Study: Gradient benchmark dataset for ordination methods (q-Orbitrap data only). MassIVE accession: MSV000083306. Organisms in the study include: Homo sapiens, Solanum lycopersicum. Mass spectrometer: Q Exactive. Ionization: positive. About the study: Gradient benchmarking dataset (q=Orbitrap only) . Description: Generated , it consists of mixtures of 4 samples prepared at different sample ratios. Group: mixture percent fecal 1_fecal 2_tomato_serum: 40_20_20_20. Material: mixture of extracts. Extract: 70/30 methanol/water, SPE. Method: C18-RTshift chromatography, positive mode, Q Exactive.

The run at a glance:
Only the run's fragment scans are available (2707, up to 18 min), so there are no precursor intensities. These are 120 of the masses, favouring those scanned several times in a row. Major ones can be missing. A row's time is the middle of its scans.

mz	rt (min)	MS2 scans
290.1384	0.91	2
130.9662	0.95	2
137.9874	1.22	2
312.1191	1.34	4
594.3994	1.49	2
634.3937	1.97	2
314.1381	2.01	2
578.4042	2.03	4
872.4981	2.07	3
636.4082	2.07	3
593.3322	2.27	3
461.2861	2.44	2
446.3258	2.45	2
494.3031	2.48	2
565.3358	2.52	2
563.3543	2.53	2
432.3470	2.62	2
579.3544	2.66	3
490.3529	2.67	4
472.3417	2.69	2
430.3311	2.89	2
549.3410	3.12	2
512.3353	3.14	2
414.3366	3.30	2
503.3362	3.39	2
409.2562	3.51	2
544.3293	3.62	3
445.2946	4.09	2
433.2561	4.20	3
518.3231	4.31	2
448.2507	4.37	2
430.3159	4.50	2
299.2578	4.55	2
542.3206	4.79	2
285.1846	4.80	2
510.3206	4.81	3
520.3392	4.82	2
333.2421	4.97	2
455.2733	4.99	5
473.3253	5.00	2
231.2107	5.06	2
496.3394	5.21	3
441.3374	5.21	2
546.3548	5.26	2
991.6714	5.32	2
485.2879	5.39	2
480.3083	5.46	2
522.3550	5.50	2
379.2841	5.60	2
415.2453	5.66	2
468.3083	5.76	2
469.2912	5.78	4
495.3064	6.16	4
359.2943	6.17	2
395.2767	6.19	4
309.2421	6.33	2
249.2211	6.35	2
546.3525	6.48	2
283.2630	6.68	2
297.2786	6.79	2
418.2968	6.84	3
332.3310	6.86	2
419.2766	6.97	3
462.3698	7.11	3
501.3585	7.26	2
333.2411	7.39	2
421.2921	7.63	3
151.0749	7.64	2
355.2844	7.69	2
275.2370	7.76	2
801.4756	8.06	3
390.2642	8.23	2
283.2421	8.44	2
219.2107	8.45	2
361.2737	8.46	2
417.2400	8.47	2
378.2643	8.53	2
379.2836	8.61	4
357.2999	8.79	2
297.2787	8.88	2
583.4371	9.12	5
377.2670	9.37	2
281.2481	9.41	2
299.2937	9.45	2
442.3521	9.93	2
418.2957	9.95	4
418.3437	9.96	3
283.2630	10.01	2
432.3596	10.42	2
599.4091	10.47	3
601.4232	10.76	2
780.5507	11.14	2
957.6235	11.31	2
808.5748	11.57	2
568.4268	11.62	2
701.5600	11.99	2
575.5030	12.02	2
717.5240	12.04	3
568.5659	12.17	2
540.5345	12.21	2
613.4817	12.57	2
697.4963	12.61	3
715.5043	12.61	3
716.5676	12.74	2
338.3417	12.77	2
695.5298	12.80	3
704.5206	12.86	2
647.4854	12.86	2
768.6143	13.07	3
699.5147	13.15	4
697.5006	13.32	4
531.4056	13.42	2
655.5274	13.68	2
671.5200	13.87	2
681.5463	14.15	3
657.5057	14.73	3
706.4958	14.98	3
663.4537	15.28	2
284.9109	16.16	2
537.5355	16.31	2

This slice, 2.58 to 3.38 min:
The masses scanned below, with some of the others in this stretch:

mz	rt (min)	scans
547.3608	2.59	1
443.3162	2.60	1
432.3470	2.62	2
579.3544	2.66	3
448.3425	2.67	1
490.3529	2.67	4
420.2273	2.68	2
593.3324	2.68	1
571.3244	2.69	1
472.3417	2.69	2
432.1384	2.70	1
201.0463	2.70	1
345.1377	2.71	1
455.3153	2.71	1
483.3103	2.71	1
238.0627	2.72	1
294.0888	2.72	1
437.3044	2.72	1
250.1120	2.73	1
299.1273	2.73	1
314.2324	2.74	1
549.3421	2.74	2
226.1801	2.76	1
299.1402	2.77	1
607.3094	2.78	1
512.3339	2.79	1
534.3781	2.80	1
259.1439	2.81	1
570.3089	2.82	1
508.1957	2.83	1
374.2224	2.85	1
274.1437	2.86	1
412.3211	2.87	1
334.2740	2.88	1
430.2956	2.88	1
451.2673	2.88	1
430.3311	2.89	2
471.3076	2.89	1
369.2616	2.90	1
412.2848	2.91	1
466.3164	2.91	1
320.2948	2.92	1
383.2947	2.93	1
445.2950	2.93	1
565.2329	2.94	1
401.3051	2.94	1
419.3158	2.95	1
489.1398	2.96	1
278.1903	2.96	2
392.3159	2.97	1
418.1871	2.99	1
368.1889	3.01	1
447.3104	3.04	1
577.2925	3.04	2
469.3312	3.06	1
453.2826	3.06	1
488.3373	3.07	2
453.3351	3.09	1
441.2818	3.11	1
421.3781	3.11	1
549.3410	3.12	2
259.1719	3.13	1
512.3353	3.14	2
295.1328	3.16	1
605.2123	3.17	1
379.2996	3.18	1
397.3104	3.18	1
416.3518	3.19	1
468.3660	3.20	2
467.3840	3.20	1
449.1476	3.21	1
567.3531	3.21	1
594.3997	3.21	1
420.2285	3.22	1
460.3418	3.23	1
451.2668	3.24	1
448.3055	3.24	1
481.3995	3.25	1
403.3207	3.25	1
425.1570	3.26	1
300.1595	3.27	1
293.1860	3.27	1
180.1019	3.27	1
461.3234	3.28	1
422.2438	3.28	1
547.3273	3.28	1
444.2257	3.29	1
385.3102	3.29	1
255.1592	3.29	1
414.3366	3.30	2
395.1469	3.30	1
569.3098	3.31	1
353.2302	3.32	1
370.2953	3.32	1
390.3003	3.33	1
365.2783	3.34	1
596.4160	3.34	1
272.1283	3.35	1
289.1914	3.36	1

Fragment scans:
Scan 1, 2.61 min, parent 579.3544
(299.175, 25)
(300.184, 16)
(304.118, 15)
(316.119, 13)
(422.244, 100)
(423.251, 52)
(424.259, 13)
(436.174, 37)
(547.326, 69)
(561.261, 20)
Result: Likely formula C33H46N4O5 ([M+H]+, ion C33H47N4O5+). A better scan would help confirm this. (p = 0.76).
Annotated peaks:
  547.326 C32H43N4O4+ (CH4O lost)
  424.259 C25H34N3O3+
  422.244 C25H32N3O3+
  316.119 C17H18NO5+
  304.118 C16H18NO5+
  300.184 C18H24N2O2+•
  299.175 C18H23N2O2+

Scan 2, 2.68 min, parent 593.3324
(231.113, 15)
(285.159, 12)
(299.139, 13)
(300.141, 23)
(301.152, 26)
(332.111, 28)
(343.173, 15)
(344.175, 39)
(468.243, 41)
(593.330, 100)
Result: Ion formula probably C33H45N4O6+. A better scan would help confirm this. (p = 0.73).
Annotated peaks:
  593.330 C33H45N4O6+ precursor
  344.175 C22H22N3O+
  343.173 C15H25N3O6+•
  332.111 C15H16N4O5+•
  301.152 C14H23NO6+•
  299.139 C17H19N2O3+
  285.159 C17H21N2O2+
  231.113 C13H15N2O2+
Ranked candidates for C33H44N4O6 [M+H]+:
  CCC1=C(C)C(CC2=NC(=Cc3[nH]c(CC4NC(=O)C(C)C4CC)c(C)c3CCC(=O)O)C(CCC(=O)O)=C2C)NC1=O (in silico) 0.10
  something else 0.90

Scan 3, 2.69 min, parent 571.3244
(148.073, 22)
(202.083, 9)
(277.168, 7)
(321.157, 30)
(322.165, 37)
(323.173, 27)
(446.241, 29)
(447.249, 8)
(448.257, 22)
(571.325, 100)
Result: Ion formula probably C32H44N4NaO4+. (p = 0.66).
Annotated peaks:
  571.325 C32H44N4NaO4+ precursor
  448.257 C25H35N3NaO3+
  446.241 C25H33N3NaO3+
  323.173 C18H24N2NaO2+
  322.165 C18H23N2NaO2+•
  321.157 C18H22N2NaO2+
  277.168 C17H22N2Na+
  202.083 C10H13NNaO2+
  148.073 C7H11NNaO+

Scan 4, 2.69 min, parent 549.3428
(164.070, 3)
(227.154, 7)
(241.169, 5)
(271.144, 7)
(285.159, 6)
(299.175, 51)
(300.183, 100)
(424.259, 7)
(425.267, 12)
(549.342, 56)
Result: Ion formula C32H45N4O4+; adduct and structure open. (p = 0.92). Class: Tetrapyrroles and derivatives. A better scan would help confirm this.
Annotated peaks:
  549.342 C32H45N4O4+ precursor
  425.267 C25H35N3O3+•
  424.259 C25H34N3O3+
  300.183 C18H24N2O2+•
  299.175 C18H23N2O2+
  285.159 C17H21N2O2+
  271.144 C16H19N2O2+
  241.169 C16H21N2+
  227.154 C15H19N2+

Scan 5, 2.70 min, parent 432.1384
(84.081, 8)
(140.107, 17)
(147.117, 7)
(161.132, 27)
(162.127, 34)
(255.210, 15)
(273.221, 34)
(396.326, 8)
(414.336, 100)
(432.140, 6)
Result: Small ions: 162.127 C11H16N+, 161.132 C12H17+, 147.117 C11H15+, 140.107 C8H14NO+, 84.081 C5H10N+. No confident formula. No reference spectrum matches.

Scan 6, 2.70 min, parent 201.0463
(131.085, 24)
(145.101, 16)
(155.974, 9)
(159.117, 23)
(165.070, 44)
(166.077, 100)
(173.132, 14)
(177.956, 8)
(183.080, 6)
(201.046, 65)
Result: Ion formula C13H10Cl+; adduct and structure open. (p = 0.97). Class: Benzene and substituted derivatives.
Annotated peaks:
  201.046 C13H10Cl+ precursor
  166.077 C13H10+•
  165.070 C13H9+ (HCl lost)

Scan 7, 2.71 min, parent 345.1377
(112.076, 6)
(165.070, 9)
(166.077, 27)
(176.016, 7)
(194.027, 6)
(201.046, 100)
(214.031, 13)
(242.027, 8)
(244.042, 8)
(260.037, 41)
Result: Tentatively De(carboxymethoxy) cetirizine acetic acid, O=C(O)CN1CCN(C(c2ccccc2)c2ccc(Cl)cc2)CC1 (C19H21ClN2O2, [M+H]+). A better scan would help confirm this. (p = 0.52).
Annotated peaks:
  201.046 C13H10Cl+
  166.077 C13H10+•
  165.070 C13H9+
  112.076 C6H10NO+
Ranked candidates for C19H21ClN2O2 [M+H]+:
  De(carboxymethoxy) cetirizine acetic acid, O=C(O)CN1CCN(C(c2ccccc2)c2ccc(Cl)cc2)CC1 0.52
  something else 0.48

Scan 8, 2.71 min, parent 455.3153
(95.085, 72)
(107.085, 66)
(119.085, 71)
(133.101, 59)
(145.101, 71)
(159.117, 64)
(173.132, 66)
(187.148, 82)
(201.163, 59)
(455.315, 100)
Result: Small ions: 173.132 C13H17+, 159.117 C12H15+, 145.101 C11H13+, 119.085 C9H11+, 107.085 C8H11+, 95.085 C7H11+. No confident formula. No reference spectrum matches.

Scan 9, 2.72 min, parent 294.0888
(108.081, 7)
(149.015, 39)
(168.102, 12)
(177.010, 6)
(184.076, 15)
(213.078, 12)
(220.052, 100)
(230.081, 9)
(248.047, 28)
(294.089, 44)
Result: Likely formula C15H16ClNO3 ([M+H]+, ion C15H17ClNO3+). (p = 0.85).
Annotated peaks:
  294.089 C15H17ClNO3+ precursor
  248.047 C13H11ClNO2+ (C2H6O lost)
  230.081 C13H12NO3+ (C2H5Cl lost)
  220.052 C12H11ClNO+ (C3H6O2 lost)
  213.078 C13H11NO2+•
  184.076 C12H10NO+
  177.010 C10H6ClO+
  168.102 C9H14NO2+
  149.015 C9H6Cl+
  108.081 C7H10N+

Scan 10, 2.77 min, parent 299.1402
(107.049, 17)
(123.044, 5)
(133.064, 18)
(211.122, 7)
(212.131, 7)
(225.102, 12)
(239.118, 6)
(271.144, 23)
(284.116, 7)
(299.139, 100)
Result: Neutral losses: C2H4O2 to 239.118. Small ions: 123.044 C7H7O2+, 107.049 C7H7O+. No confident formula. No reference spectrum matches.

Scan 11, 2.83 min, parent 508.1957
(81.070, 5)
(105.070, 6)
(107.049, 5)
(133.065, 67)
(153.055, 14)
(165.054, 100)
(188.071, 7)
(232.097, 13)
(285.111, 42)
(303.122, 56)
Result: Formula candidates: C28H30NO8+, score 0.72; C20H34N3O10S+, score 0.10. If C28H30NO8+: assigned product ions: 303.122 C17H19O5+, 285.111 C17H17O4+, 232.097 C13H14NO3+, 188.071 C11H10NO2+, 165.054 C9H9O3+, 153.055 C8H9O3+, 133.065 C9H9O+, 107.049 C7H7O+, 105.070 C8H9+, 81.070 C6H9+. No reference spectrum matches.

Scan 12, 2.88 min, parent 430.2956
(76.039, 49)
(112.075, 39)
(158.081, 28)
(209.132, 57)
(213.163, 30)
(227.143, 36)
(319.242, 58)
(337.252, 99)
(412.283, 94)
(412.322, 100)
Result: Ion formula C26H40NO4+; adduct and structure open. (p = 1.00). Class: Steroids and steroid derivatives.
Annotated peaks:
  412.283 C26H38NO3+ (H2O lost)
  337.252 C24H33O+ (C2H7NO3 lost)
  319.242 C24H31+
  227.143 C16H19O+
  213.163 C16H21+
  209.132 C16H17+
  158.081 C7H12NO3+
  112.075 C6H10NO+
  76.039 C2H6NO2+

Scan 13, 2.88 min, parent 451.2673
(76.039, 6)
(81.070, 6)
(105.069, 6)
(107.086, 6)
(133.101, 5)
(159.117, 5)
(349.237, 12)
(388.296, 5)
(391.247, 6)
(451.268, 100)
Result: Neutral losses: C2H4O2 to 391.247. Small ions: 159.117 C12H15+, 107.086 C8H11+, 105.069 C8H9+, 81.070 C6H9+, 76.039 C2H6NO2+. No confident formula. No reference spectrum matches.

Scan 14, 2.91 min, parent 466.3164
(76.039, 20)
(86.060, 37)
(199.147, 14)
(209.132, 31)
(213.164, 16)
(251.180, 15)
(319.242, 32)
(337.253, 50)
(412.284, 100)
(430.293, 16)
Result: C26H43NO6, [M+H]+: glycocholic acid or an isomer (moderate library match). CC(CCC(=O)NCC(=O)O)C1CCC2C3C(O)CC4CC(O)CCC4(C)C3CC(O)C12C. Belongs to Lipids and lipid-like molecules > Steroids and steroid derivatives.
Annotated peaks:
  430.293 C26H40NO4+ (2 H2O lost)
  412.284 C26H38NO3+ (3 H2O lost)
  337.253 C24H33O+
  319.242 C24H31+
  213.164 C16H21+
  209.132 C16H17+
  199.147 C15H19+
  76.039 C2H6NO2+

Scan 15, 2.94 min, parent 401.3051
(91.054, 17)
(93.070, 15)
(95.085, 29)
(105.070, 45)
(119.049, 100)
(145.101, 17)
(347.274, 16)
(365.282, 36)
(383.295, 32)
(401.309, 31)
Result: [M+H]+ of C26H40O3; a weak lead is Inecalcitol, CC(CC#CC(C)(C)O)C1CCC2C(=CC=C3CC(O)CC(O)C3)CCCC21C or something close to it. (p = 0.50).
Annotated peaks:
  401.309 C26H41O3+ precursor
  383.295 C26H39O2+ (H2O lost)
  347.274 C26H35+ (3 H2O lost)
  145.101 C11H13+
  119.049 C8H7O+
  105.070 C8H9+
  95.085 C7H11+
  93.070 C7H9+
  91.054 C7H7+
Ranked candidates for C26H40O3 [M+H]+:
  Inecalcitol, CC(CC#CC(C)(C)O)C1CCC2C(=CC=C3CC(O)CC(O)C3)CCCC21C 0.27
  C=C1C(=CC=C2CCCC3(C)C(=CCCCC(C)(C)O)CCC23)CC(O)CC1O 0.05
  something else 0.68

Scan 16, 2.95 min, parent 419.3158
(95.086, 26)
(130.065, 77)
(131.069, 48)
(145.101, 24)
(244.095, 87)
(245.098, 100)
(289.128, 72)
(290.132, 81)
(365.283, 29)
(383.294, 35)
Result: Ion formula C26H43O4+; adduct and structure open. A better scan would help confirm this. Some main peaks are unassigned, so the spectrum may be mixed.

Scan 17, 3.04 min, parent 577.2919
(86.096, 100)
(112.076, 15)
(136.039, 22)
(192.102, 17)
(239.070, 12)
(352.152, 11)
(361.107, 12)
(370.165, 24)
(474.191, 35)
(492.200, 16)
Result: Likely formula C33H40N2O7 ([M+H]+, ion C33H41N2O7+). (p = 0.74).
Annotated peaks:
  492.200 C28H30NO7+ (C5H11N lost)
  474.191 C28H28NO6+
  370.165 C21H24NO5+
  361.107 C22H17O5+
  352.152 C18H24O7+•
  239.070 C15H11O3+
  192.102 C11H14NO2+
  136.039 C7H6NO2+
  112.076 C6H10NO+
  86.096 C5H12N+

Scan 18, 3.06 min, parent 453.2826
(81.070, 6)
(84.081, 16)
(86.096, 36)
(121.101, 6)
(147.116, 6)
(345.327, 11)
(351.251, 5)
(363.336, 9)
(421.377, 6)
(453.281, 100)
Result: Small ions: 147.116 C11H15+, 86.096 C5H12N+, 84.081 C5H10N+, 81.070 C6H9+. Often a marker: 86.096 (leucine or isoleucine immonium), 84.081 (lysine or pipecolate immonium); isomers are possible. No confident formula. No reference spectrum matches.

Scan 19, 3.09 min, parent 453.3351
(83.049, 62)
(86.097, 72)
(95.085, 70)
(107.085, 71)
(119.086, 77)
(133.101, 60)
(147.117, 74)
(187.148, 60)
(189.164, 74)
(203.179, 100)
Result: Small ions: 147.117 C11H15+, 119.086 C9H11+, 107.085 C8H11+, 95.085 C7H11+, 86.097 C5H12N+, 83.049 C5H7O+. Often a marker: 86.097 (leucine or isoleucine immonium); isomers are possible. No confident formula. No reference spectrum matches.

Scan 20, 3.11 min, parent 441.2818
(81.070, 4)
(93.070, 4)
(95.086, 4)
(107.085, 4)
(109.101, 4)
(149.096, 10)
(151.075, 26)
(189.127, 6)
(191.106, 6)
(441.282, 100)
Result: Small ions: 151.075 C9H11O2+, 149.096 C10H13O+, 109.101 C8H13+, 107.085 C8H11+, 95.086 C7H11+, 93.070 C7H9+, 81.070 C6H9+. No confident formula. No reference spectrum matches.

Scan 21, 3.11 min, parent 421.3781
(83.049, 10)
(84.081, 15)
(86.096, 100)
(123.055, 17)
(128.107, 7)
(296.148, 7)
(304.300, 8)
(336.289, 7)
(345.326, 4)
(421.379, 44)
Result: Ion formula probably C26H49N2O2+. (p = 0.66).
Annotated peaks:
  421.379 C26H49N2O2+ precursor
  345.326 C23H41N2+ (C3H8O2 lost)
  336.289 C21H38NO2+ (C5H11N lost)
  304.300 C21H38N+
  128.107 C7H14NO+
  123.055 C6H7N2O+
  86.096 C5H12N+
  84.081 C5H10N+
  83.049 C5H7O+

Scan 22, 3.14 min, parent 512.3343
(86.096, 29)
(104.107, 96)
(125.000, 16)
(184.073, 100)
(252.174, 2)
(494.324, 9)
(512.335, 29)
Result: Tentatively the lipid LPC 16:0;O (C24H50NO8P, [M+H]+). (p = 0.99).
Annotated peaks:
  512.335 C24H51NO8P+ precursor
  494.324 C24H49NO7P+ (H2O lost)
  184.073 C5H15NO4P+
  125.000 C2H6O4P+
  104.107 C5H14NO+
  86.096 C5H12N+

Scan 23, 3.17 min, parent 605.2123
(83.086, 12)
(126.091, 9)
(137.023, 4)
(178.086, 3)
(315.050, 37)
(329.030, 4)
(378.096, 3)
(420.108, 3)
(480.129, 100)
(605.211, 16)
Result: Small ions: 126.091 C7H12NO+, 83.086 C6H11+. Formula candidates: C32H33N2O10+, score 0.33. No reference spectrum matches.

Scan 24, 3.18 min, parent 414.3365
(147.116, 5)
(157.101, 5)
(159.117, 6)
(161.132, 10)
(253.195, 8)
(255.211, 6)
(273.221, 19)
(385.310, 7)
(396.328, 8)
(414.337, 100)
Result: Likely formula C27H43NO2 ([M+H]+, ion C27H44NO2+). (p = 0.84). Class: Steroids and steroid derivatives.
Annotated peaks:
  414.337 C27H44NO2+ precursor
  385.310 C26H41O2+ (CH3N lost)
  273.221 C19H29O+
  255.211 C19H27+
  253.195 C19H25+
  161.132 C12H17+
  159.117 C12H15+
  157.101 C12H13+
  147.116 C11H15+

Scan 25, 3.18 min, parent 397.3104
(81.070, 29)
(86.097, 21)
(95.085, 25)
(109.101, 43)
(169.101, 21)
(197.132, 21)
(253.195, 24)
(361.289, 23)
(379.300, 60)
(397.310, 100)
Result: Neutral losses: H2O to 379.300, 2 H2O to 361.289. Small ions: 169.101 C13H13+, 109.101 C8H13+, 95.085 C7H11+, 86.097 C5H12N+, 81.070 C6H9+. Often a marker: 86.097 (leucine or isoleucine immonium); isomers are possible. No confident formula. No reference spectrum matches.

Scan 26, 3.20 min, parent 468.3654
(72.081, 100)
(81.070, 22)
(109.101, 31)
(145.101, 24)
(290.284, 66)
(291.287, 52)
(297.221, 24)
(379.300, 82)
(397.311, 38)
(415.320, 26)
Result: Small ions: 145.101 C11H13+, 109.101 C8H13+, 81.070 C6H9+, 72.081 C4H10N+. No confident formula. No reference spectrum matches.

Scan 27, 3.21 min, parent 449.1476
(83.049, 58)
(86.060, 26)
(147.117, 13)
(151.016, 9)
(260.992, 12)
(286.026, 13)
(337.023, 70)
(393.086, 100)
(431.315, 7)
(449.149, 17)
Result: Small ions: 147.117 C11H15+, 86.060 C4H8NO+, 83.049 C5H7O+. No confident formula. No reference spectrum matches.

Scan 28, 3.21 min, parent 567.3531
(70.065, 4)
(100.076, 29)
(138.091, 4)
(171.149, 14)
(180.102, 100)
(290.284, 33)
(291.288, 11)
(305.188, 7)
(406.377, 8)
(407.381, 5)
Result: Small ions: 171.149 C9H19N2O+, 100.076 C5H10NO+. No confident formula. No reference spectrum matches.

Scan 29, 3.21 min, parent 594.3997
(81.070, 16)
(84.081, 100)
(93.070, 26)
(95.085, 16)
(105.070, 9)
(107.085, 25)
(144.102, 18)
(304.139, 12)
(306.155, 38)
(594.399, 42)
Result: Ion formula probably C33H56NO8+. A better scan would help confirm this. (p = 0.76).
Annotated peaks:
  594.399 C33H56NO8+ precursor
  306.155 C13H24NO7+
  304.139 C13H22NO7+
  144.102 C7H14NO2+
  107.085 C8H11+
  105.070 C8H9+
  95.085 C7H11+
  93.070 C7H9+
  84.081 C5H10N+
  81.070 C6H9+

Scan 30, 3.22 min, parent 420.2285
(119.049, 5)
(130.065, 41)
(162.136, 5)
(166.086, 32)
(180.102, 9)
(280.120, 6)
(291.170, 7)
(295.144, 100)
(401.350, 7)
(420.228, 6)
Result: Ion formula probably C25H30N3O3+. (p = 0.61).
Annotated peaks:
  420.228 C25H30N3O3+ precursor
  295.144 C18H19N2O2+
  291.170 C16H23N2O3+
  180.102 C10H14NO2+
  166.086 C9H12NO2+
  130.065 C9H8N+
  119.049 C8H7O+

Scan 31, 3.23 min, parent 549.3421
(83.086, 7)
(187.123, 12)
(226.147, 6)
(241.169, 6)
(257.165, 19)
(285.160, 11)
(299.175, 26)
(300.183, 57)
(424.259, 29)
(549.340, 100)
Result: Ion formula probably C32H45N4O4+. (p = 0.58).
Annotated peaks:
  549.340 C32H45N4O4+ precursor
  424.259 C25H34N3O3+
  300.183 C18H24N2O2+•
  299.175 C18H23N2O2+
  285.160 C17H21N2O2+
  257.165 C16H21N2O+
  241.169 C16H21N2+
  226.147 C15H18N2+•
  187.123 C12H15N2+
  83.086 C6H11+

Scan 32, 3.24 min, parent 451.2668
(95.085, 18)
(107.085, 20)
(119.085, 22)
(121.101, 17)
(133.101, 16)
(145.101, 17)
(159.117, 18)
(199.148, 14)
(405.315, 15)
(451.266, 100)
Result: Small ions: 159.117 C12H15+, 145.101 C11H13+, 119.085 C9H11+, 107.085 C8H11+, 95.085 C7H11+. No confident formula. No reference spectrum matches.

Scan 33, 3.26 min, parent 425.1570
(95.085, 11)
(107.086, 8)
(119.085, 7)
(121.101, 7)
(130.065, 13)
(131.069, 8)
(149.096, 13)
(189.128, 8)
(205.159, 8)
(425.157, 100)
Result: Small ions: 149.096 C10H13O+, 130.065 C9H8N+, 119.085 C9H11+, 107.086 C8H11+, 95.085 C7H11+. Often a marker: 130.065 (indole methylene); isomers are possible. No confident formula. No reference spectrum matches.

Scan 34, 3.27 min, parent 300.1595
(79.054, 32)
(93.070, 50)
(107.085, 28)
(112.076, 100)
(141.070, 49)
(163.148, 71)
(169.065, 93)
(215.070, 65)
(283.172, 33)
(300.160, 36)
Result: [M+H]+ of C18H21NO3; a weak lead is O=C(C=CC=CC=Cc1ccc(O)c(O)c1)N1CCCCC1 or something close to it. (p = 0.51).
Annotated peaks:
  300.160 C18H22NO3+ precursor
  215.070 C13H11O3+ (C5H11N lost)
  169.065 C12H9O+
  163.148 C12H19+
  141.070 C11H9+
  112.076 C6H10NO+
  107.085 C8H11+
  93.070 C7H9+
  79.054 C6H7+
Ranked candidates for C18H21NO3 [M+H]+:
  O=C(C=CC=CC=Cc1ccc(O)c(O)c1)N1CCCCC1 0.45
  O=C(CC=CC=Cc1ccc2c(c1)OCO2)N1CCCCC1 0.09
  something else 0.46

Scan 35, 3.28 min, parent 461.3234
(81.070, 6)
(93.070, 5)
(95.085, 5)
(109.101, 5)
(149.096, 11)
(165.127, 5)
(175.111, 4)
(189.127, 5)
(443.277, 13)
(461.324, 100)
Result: Ion formula probably C26H46NaO5+. This ion alone may not settle the call. (p = 0.74).
Annotated peaks:
  461.324 C26H46NaO5+ precursor
  189.127 C13H17O+
  175.111 C12H15O+
  165.127 C11H17O+
  149.096 C10H13O+
  109.101 C8H13+
  95.085 C7H11+
  93.070 C7H9+
  81.070 C6H9+

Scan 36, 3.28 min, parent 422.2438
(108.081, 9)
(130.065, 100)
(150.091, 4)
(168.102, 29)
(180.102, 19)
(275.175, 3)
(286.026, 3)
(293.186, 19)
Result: Likely formula C25H31N3O3 ([M+H]+, ion C25H32N3O3+). (p = 0.90).
Annotated peaks:
  293.186 C16H25N2O3+
  180.102 C10H14NO2+
  168.102 C9H14NO2+
  130.065 C9H8N+
  108.081 C7H10N+

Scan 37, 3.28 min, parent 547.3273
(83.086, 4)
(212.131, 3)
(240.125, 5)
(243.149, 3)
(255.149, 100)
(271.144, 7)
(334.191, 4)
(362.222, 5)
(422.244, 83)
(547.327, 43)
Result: Likely formula C32H42N4O4 ([M+H]+, ion C32H43N4O4+). (p = 0.76). Class: Tetrapyrroles and derivatives.
Annotated peaks:
  547.327 C32H43N4O4+ precursor
  422.244 C25H32N3O3+
  362.222 C23H28N3O+
  334.191 C21H24N3O+
  271.144 C16H19N2O2+
  255.149 C16H19N2O+
  83.086 C6H11+

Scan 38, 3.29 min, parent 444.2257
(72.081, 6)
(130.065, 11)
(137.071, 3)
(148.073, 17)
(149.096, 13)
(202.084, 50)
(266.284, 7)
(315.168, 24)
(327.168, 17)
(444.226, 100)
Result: Elutes with scan 36, and together they fit one molecule, C25H31N3O3, as [M+H]+ there and [M+Na]+ here. That would make the ion C25H31N3NaO3+.
Annotated peaks:
  444.226 C25H31N3NaO3+ precursor
  327.168 C17H24N2NaO3+
  315.168 C16H24N2NaO3+
  202.084 C10H13NNaO2+
  149.096 C10H13O+
  148.073 C7H11NNaO+
  137.071 C7H9N2O+
  130.065 C9H8N+
  72.081 C4H10N+

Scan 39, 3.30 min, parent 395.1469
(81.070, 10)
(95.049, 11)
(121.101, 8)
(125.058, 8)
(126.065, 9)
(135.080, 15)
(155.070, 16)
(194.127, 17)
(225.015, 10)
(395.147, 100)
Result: Small ions: 155.070 C8H11O3+, 135.080 C9H11O+, 95.049 C6H7O+, 81.070 C6H9+. Formula candidates: C21H24NaO6+, score 0.08. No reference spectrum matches.

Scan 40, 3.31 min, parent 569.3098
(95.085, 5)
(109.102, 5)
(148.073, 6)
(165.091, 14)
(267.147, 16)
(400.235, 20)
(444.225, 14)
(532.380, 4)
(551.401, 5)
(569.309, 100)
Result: Appears at about the same time as scan 37, and the two masses fit one molecule, C32H42N4O4, as [M+H]+ there and [M+Na]+ here. That would make the ion C32H42N4NaO4+.
Annotated peaks:
  569.309 C32H42N4NaO4+ precursor
  444.225 C25H31N3NaO3+
  400.235 C24H31N3NaO+
  267.147 C15H20N2NaO+
  165.091 C10H13O2+
  148.073 C7H11NNaO+
  109.102 C8H13+
  95.085 C7H11+

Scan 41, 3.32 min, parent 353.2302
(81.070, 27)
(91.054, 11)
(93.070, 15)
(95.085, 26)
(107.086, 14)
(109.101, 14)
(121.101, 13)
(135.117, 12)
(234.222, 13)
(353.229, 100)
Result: Small ions: 109.101 C8H13+, 107.086 C8H11+, 95.085 C7H11+, 93.070 C7H9+, 91.054 C7H7+, 81.070 C6H9+. Often a marker: 91.054 (benzyl or tropylium); isomers are possible. No confident formula. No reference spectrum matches.

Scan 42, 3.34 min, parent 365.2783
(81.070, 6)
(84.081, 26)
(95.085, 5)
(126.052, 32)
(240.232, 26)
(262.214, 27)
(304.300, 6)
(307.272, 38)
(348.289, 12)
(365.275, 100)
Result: Likely Lauramidopropyl betaine, CCCCCCCCCCCC(=O)NCCC[N+](C)(C)CC(=O)[O-] or a close isomer (C19H38N2O3, [M+Na]+). (p = 0.86).
Annotated peaks:
  365.275 C19H38N2NaO3+ precursor
  307.272 C17H36N2NaO+ (C2H2O2 lost)
  262.214 C15H29NNaO+
  240.232 C15H30NO+
  126.052 C4H9NNaO2+
  95.085 C7H11+
  84.081 C5H10N+
  81.070 C6H9+

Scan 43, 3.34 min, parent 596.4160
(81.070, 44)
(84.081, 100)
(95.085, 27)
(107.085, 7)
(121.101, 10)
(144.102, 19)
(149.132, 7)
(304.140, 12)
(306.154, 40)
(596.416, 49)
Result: Ion formula probably C33H58NO8+. This ion alone may not settle the call. (p = 0.60).
Annotated peaks:
  596.416 C33H58NO8+ precursor
  306.154 C13H24NO7+
  304.140 C13H22NO7+
  149.132 C11H17+
  144.102 C7H14NO2+
  107.085 C8H11+
  95.085 C7H11+
  84.081 C5H10N+
  81.070 C6H9+

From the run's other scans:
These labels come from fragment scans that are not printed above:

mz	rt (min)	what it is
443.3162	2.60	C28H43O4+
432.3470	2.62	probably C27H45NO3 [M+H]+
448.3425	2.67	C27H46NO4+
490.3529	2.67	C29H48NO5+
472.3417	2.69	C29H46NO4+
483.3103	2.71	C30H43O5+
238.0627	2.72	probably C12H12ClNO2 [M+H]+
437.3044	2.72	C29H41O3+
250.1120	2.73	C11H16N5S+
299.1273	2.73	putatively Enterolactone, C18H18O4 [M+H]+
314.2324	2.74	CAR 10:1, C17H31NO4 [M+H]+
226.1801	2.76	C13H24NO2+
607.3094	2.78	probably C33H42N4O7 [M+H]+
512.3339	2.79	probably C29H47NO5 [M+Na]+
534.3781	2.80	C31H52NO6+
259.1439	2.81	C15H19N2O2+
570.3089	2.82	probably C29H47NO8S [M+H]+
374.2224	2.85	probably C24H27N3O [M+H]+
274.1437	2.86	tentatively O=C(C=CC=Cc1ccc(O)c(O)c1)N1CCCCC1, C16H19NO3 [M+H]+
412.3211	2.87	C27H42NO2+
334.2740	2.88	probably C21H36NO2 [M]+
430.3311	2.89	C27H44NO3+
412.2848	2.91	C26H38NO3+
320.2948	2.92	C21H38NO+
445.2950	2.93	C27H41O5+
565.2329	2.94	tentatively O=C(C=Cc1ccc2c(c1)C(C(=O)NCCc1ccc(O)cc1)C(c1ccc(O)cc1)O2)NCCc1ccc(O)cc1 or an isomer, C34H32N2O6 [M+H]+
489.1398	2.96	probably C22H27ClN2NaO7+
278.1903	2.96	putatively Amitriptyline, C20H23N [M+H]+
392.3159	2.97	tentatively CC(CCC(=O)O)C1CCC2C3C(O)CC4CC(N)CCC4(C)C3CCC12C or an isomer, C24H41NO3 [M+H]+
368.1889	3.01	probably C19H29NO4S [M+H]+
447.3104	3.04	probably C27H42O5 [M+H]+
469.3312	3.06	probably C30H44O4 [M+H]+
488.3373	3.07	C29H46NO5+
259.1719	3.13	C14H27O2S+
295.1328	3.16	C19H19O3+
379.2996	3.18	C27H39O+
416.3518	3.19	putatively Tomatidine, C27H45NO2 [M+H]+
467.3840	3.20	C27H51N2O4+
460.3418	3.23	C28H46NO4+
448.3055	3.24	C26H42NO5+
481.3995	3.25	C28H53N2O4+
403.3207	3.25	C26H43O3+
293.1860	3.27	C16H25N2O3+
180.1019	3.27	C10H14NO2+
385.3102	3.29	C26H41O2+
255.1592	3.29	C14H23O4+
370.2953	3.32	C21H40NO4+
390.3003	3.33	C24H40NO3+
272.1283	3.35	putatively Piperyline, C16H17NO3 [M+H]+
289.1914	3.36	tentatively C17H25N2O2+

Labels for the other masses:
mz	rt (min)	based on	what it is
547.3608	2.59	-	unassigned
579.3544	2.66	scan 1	probably C33H46N4O5 [M+H]+
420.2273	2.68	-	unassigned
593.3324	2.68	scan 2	tentatively C33H45N4O6+
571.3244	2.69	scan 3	tentatively C32H44N4NaO4+
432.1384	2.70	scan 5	unassigned
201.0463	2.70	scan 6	C13H10Cl+
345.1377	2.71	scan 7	tentatively De(carboxymethoxy) cetirizine acetic acid, C19H21ClN2O2 [M+H]+
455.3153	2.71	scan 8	unassigned
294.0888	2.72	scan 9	probably C15H16ClNO3 [M+H]+
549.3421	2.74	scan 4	probably C32H45N4O4+
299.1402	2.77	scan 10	unassigned
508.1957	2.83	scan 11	unassigned
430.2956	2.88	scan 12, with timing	probably [M+H-2H2O]+ of the molecule that gives 466.3164 (tentatively glycocholic acid or an isomer)
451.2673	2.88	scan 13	unassigned
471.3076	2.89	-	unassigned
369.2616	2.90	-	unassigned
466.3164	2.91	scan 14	tentatively glycocholic acid or an isomer, C26H43NO6 [M+H]+
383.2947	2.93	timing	probably [M+H-H2O]+ of the molecule that gives 401.3051 (tentatively Inecalcitol or an isomer)
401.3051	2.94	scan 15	tentatively Inecalcitol or an isomer, C26H40O3 [M+H]+
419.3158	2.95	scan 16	probably C26H43O4+ (the spectrum may be mixed)
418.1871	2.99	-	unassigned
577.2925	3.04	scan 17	probably C33H40N2O7 [M+H]+
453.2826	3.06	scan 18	unassigned
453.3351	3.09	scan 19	unassigned
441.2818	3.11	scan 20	unassigned
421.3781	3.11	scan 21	tentatively C26H49N2O2+
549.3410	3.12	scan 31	tentatively C32H45N4O4+
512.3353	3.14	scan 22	tentatively LPC 16:0;O, C24H50NO8P [M+H]+
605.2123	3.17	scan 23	unassigned
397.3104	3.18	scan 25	unassigned
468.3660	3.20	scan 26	unassigned
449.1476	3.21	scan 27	unassigned
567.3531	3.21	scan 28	unassigned
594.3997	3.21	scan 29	tentatively C33H56NO8+
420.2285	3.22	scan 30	tentatively C25H30N3O3+
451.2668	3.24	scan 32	unassigned
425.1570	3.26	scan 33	unassigned
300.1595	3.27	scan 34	tentatively O=C(C=CC=CC=Cc1ccc(O)c(O)c1)N1CCCCC1 or an isomer, C18H21NO3 [M+H]+
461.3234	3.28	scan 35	tentatively C26H46NaO5+
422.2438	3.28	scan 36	probably C25H31N3O3 [M+H]+
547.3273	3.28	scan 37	probably C32H42N4O4 [M+H]+
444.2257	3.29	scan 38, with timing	probably [M+Na]+ of the molecule that gives 422.2438 (C25H31N3O3)
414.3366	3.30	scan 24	probably C27H43NO2 [M+H]+
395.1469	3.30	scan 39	unassigned
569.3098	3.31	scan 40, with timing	probably [M+Na]+ of the molecule that gives 547.3273 (C32H42N4O4)
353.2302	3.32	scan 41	unassigned
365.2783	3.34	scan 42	likely Lauramidopropyl betaine or an isomer, C19H38N2O3 [M+Na]+, usually a lab contaminant
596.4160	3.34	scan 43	tentatively C33H58NO8+

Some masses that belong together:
- At 2.91 min, 2 masses probably come from one molecule, tentatively glycocholic acid or an isomer (C26H43NO6): 466.3164 [M+H]+ and 430.2956 [M+H-2H2O]+.
- At 2.94 min, 2 masses probably come from one molecule, tentatively Inecalcitol or an isomer (C26H40O3): 401.3051 [M+H]+ and 383.2947 [M+H-H2O]+.
- At 3.28 min, 2 masses probably come from one molecule, C25H31N3O3: 422.2438 [M+H]+ and 444.2257 [M+Na]+.
- At 3.28 min, 2 masses probably come from one molecule, C32H42N4O4: 547.3273 [M+H]+ and 569.3098 [M+Na]+.